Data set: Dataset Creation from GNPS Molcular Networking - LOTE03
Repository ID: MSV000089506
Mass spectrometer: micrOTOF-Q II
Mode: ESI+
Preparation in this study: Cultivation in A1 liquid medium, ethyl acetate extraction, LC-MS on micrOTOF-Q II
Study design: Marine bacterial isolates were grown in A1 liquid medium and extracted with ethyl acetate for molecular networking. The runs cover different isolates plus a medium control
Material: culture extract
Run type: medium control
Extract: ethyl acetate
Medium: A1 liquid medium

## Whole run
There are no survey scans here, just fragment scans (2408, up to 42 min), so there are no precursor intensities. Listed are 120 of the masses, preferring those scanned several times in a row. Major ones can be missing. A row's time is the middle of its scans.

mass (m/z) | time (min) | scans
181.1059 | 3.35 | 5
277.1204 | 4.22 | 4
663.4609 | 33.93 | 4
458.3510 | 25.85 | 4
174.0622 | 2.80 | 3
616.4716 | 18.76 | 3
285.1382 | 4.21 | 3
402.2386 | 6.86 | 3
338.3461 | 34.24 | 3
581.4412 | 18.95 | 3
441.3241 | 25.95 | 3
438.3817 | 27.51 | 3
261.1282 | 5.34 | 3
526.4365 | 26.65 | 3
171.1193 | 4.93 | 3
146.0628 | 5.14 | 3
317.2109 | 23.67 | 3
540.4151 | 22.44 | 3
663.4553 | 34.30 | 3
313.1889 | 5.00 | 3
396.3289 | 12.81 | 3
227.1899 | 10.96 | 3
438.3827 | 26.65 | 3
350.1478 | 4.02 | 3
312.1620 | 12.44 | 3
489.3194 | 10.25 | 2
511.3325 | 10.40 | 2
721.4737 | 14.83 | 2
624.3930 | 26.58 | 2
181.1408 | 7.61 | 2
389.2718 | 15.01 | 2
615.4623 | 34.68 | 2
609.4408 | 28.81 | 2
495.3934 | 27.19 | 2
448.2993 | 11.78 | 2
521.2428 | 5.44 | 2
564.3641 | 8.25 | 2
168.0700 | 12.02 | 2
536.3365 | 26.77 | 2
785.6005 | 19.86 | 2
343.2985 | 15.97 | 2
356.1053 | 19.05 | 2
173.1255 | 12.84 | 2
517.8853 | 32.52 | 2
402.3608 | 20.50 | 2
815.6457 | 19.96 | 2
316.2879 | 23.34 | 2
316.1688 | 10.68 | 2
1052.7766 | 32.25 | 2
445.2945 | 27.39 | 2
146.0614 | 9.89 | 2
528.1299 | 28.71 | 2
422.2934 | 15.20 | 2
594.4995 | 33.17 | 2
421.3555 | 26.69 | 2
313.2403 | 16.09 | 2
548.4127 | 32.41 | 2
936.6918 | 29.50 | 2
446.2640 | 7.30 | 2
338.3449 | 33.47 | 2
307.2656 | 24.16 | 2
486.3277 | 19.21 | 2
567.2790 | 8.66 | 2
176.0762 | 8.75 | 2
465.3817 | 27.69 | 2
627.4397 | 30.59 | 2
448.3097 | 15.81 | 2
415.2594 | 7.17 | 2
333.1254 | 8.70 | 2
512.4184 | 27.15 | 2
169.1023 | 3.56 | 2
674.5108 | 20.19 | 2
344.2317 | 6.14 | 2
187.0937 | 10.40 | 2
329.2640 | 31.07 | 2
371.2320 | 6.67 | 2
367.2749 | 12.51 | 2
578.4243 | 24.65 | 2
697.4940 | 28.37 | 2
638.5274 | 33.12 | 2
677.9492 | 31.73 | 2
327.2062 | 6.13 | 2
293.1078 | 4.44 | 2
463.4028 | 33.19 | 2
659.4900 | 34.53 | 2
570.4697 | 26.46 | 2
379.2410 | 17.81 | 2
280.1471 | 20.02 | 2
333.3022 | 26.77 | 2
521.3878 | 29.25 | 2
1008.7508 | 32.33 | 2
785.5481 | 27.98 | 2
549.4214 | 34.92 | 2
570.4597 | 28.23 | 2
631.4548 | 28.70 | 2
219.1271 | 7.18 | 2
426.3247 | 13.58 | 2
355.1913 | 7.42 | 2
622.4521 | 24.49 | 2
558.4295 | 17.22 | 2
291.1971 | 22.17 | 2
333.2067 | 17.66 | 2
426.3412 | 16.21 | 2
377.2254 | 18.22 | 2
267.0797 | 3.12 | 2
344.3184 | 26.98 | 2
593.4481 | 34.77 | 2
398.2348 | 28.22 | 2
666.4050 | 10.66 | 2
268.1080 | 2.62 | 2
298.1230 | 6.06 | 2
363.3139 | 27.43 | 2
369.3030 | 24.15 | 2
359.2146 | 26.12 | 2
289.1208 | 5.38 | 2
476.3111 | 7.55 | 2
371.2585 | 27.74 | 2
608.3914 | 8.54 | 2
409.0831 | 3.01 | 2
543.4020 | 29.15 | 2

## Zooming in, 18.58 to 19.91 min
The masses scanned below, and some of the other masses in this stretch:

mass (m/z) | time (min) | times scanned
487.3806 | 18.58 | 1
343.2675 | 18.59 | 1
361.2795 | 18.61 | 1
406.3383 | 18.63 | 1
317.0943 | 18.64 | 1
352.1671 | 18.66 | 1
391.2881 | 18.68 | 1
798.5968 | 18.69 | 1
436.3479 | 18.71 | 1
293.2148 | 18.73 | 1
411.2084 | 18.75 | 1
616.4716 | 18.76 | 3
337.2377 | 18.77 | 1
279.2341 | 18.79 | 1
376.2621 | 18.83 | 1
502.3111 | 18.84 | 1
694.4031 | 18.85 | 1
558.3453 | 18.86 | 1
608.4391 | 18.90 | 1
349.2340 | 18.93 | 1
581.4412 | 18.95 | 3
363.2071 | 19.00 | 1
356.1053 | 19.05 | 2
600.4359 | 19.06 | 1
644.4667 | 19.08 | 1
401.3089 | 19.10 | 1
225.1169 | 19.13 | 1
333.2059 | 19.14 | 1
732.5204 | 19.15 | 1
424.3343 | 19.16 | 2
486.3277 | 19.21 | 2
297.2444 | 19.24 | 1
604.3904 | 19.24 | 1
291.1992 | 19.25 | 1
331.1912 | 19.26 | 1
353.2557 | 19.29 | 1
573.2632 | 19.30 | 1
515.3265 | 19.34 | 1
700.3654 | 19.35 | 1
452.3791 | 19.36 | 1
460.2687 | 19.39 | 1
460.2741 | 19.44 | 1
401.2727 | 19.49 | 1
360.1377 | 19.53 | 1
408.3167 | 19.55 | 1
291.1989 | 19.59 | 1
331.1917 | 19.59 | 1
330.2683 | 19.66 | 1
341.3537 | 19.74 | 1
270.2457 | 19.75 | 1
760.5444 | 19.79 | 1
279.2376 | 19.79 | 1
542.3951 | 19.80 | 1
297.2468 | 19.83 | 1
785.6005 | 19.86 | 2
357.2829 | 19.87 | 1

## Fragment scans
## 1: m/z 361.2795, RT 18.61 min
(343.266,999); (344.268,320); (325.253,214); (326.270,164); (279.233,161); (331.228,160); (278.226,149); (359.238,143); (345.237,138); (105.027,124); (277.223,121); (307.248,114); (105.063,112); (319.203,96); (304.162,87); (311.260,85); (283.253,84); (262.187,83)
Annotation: Losses from the precursor: H2O to 343.266.

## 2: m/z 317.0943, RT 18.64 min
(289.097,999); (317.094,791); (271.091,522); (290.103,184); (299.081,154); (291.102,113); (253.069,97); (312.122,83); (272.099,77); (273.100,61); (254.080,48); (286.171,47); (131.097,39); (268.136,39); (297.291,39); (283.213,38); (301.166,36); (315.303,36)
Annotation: Ion formula probably C19H13N2O3+.
Peaks:
- 317.094 C19H13N2O3+ (precursor)
- 299.081 C19H11N2O2+
- 289.097 C18H13N2O2+

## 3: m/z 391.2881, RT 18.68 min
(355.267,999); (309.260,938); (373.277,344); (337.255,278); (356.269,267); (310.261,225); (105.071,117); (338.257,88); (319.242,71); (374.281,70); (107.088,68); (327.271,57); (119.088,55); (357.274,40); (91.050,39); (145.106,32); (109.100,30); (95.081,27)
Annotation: 12-Ketolithocholic acid, C24H38O4, [M+H]+, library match (level 2). SMILES CC(CCC(=O)O)C1CCC2C3CCC4CC(O)CCC4(C)C3CC(=O)C12C.
Peaks:
- 373.277 C24H37O3+
- 337.255 C24H33O+
- 327.271 C23H35O+
- 319.242 C24H31+
- 309.260 C23H33+

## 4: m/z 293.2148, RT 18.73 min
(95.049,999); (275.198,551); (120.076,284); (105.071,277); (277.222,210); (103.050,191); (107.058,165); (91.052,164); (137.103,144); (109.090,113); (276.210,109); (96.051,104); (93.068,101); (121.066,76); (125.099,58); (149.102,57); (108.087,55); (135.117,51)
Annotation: C18H29O3+; most likely C18H28O3 as [M+H]+. No structure assigned.

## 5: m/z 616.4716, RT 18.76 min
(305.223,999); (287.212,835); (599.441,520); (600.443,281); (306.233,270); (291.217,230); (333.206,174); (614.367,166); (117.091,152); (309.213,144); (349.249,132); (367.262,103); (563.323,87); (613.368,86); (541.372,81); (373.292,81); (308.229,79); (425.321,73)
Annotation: Losses from the precursor: NH3 to 599.441. Formula candidates: C34H67NO6P+, score 0.14.

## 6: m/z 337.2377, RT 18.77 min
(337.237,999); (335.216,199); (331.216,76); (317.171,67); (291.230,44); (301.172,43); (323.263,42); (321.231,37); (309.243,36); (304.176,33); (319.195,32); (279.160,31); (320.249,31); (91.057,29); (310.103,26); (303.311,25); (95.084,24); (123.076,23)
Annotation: Ion formula probably C18H34NaO4+.

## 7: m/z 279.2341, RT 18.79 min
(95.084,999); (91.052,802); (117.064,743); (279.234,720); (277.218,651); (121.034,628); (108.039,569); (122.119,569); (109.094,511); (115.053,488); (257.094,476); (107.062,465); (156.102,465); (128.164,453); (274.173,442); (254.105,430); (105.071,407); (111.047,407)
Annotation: Ion formula C18H31O2+; adduct and structure open. Some main peaks are unassigned, so the spectrum may be mixed.

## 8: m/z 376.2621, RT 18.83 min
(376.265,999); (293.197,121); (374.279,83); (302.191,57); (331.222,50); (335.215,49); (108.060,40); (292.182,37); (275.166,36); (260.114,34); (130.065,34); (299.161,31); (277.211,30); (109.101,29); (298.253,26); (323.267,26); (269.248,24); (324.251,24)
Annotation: Fragments with one fitting formula: 130.065 C9H8N+, 109.101 C8H13+. Commonly read as 130.065 (indole methylene), though other structures fit.

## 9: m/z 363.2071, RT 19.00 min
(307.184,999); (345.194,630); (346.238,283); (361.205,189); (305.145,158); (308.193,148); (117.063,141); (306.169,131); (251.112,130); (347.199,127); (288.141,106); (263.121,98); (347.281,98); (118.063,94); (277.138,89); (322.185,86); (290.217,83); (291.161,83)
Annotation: Losses from the precursor: H2O to 345.194.

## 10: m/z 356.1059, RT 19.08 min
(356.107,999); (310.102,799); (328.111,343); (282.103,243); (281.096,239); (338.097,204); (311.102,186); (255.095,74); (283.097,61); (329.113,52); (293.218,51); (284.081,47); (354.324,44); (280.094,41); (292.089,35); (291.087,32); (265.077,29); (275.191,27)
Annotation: Losses from the precursor: C2H2O3 to 282.103. Formula candidates: C19H19NO4P+, score 0.53. The first would be C19H18NO4P as [M+H]+. If C19H19NO4P+: fragments: 338.097 C19H17NO3P+, 328.111 C18H19NO3P+.

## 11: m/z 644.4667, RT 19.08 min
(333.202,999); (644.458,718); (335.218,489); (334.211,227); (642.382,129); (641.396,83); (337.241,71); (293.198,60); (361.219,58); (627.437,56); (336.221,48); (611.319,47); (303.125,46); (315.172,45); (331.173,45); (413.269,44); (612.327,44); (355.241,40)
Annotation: Formula candidates: C37H62N3O6+, score 0.08.

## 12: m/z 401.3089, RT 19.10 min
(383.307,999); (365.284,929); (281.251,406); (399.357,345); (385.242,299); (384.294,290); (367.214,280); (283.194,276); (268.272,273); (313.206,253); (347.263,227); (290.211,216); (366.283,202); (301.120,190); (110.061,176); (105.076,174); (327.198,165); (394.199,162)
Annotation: Ion formula probably C26H41O3+. Some main peaks are unassigned, so the spectrum may be mixed.

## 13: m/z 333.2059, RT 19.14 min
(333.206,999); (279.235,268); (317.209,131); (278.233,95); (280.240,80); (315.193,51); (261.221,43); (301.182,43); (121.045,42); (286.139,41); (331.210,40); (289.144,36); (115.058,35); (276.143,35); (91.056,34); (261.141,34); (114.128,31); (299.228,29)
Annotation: Ion formula probably C18H30NaO4+.

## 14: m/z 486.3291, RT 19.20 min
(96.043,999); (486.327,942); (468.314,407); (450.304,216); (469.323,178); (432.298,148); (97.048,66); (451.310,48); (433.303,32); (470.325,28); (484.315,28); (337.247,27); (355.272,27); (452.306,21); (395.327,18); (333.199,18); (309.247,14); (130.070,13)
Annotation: Losses from the precursor: H2O to 468.314, 2 H2O to 450.304.

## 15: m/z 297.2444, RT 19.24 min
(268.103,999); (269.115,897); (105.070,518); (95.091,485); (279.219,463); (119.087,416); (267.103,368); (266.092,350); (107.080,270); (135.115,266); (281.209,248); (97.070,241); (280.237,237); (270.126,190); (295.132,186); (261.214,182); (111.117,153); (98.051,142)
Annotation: Ion formula probably C18H33O3+.

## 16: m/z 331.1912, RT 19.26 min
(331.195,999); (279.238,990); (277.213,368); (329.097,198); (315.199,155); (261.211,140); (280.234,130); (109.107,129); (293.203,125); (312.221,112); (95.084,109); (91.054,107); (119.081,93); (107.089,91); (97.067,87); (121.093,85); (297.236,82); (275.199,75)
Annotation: Fragments with one fitting formula: 119.081 C4H11N2O2+, 91.054 C7H7+.

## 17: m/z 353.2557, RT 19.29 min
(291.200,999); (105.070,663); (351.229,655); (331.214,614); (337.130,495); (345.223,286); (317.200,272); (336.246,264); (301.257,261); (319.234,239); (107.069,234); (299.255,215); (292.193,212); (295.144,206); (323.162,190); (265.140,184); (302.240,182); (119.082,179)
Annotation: Fragments with one fitting formula: 105.070 C8H9+.

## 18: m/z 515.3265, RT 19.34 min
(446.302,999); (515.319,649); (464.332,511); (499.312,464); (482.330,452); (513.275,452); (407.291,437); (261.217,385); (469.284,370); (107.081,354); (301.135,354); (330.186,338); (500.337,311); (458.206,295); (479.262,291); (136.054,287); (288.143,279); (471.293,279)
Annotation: Fragments with one fitting formula: 107.081 C3H11N2O2+.

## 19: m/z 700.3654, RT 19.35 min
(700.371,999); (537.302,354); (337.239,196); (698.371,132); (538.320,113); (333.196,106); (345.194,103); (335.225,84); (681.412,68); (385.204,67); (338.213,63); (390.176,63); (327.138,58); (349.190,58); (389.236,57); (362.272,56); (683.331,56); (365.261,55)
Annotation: Losses from the precursor: NH3 to 683.331.

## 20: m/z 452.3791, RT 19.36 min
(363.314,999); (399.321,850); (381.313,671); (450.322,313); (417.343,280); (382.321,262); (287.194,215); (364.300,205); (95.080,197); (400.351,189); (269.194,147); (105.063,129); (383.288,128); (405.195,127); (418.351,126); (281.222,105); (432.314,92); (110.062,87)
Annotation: Ion formula probably C27H50NO4+.

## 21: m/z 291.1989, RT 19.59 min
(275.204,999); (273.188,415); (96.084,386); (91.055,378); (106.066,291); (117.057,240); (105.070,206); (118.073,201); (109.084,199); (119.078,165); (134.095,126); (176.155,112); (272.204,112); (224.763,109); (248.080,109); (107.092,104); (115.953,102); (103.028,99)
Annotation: Fragments with one fitting formula: 91.055 C7H7+. Commonly read as 91.055 (benzyl or tropylium), though other structures fit.

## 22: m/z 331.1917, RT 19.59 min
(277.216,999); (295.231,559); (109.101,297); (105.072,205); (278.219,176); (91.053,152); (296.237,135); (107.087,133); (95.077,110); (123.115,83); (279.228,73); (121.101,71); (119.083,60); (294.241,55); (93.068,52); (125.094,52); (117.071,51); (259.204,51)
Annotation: Fragments with one fitting formula: 117.071 C9H9+, 107.087 C8H11+.

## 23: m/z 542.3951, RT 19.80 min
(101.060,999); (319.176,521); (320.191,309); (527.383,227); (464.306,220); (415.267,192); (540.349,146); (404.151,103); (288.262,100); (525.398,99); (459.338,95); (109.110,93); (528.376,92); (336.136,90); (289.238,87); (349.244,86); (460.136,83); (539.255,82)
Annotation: Fragments with one fitting formula: 101.060 C5H9O2+.

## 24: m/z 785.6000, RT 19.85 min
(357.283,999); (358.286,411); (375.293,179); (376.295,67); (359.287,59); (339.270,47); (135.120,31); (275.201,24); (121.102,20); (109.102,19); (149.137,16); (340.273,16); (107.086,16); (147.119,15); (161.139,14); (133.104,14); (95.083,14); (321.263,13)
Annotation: C24H40O4, seen as [2M+H]+. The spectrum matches Deoxycholic acid, CC(CCC(=O)O)C1CCC2C3CCC4CC(O)CCC4(C)C3CC(O)C12C (MSI level 2). Could also be ChenoDeoxyCholic acid (CC(CCC(=O)O)C1CCC2C3C(O)CC4CC(O)CCC4(C)C3CCC12C).
Peaks:
- 339.270 C24H35O+
- 321.263 C17H37O5+
- 275.201 C18H27O2+
- 121.102 C9H13+

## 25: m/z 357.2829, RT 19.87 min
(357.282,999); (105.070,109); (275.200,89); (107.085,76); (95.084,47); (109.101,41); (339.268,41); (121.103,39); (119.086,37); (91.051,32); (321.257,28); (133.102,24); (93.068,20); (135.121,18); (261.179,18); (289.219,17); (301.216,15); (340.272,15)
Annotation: Elutes with scan 24, and together they fit one molecule, C24H40O4, as [2M+H]+ there and [M+H-2H2O]+ here. So this ion is probably C24H37O2+.
Peaks:
- 357.282 C24H37O2+ (precursor)
- 339.268 C24H35O+
- 321.257 C24H33+
- 301.216 C20H29O2+
- 275.200 C18H27O2+
- 133.102 C10H13+
- 119.086 C9H11+
- 109.101 C8H13+
- 107.085 C8H11+
- 105.070 C8H9+

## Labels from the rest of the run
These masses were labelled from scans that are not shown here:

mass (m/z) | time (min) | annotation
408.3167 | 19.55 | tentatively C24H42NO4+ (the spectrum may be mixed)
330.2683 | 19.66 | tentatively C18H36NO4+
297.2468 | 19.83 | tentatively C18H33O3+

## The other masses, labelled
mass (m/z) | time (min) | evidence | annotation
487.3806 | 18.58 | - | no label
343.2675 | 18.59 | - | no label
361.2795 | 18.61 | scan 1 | no label
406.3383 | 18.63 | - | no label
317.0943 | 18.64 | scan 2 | tentatively C19H13N2O3+
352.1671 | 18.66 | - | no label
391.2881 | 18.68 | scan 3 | putatively 12-Ketolithocholic acid, C24H38O4 [M+H]+
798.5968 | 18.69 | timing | probably [2M+NH4]+ of the molecule that gives 391.2881 (putatively 12-Ketolithocholic acid)
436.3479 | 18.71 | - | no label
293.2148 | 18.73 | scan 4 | probably C18H28O3 [M+H]+
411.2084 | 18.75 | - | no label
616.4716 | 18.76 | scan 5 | no label
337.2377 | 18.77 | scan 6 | tentatively C18H34NaO4+
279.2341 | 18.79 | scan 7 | probably C18H31O2+ (the spectrum may be mixed)
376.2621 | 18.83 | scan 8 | no label
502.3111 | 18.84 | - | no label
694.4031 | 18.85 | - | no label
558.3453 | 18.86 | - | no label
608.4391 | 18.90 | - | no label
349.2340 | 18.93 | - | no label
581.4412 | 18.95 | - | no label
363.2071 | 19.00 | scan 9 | no label
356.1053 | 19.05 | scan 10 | no label
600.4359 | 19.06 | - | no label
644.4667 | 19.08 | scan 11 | no label
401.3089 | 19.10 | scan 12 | tentatively C26H41O3+ (the spectrum may be mixed)
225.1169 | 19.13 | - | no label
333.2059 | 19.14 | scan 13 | tentatively C18H30NaO4+
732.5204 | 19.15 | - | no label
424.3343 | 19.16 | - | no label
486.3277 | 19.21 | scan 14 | no label
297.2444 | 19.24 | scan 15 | tentatively C18H33O3+
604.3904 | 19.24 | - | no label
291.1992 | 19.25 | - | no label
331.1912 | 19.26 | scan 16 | no label
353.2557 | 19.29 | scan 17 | no label
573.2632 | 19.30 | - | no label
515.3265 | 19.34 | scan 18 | no label
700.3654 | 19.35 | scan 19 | no label
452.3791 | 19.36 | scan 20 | tentatively C27H50NO4+
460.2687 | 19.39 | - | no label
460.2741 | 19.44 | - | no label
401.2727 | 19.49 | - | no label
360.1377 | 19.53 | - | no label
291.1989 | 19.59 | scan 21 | no label
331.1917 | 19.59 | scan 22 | no label
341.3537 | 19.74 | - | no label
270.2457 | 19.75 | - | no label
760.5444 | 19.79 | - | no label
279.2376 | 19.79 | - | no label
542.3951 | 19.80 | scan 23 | no label
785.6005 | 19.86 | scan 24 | putatively Deoxycholic acid or an isomer, C24H40O4 [2M+H]+
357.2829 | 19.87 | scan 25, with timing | probably [M+H-2H2O]+ of the molecule that gives 785.6005 (putatively Deoxycholic acid or an isomer)

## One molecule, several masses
- At 18.68 min, 2 masses probably come from one molecule, putatively 12-Ketolithocholic acid (C24H38O4): 391.2881 [M+H]+ and 798.5968 [2M+NH4]+.
- At 19.86 min, 2 masses probably come from one molecule, putatively Deoxycholic acid or an isomer (C24H40O4): 785.6005 [2M+H]+ and 357.2829 [M+H-2H2O]+.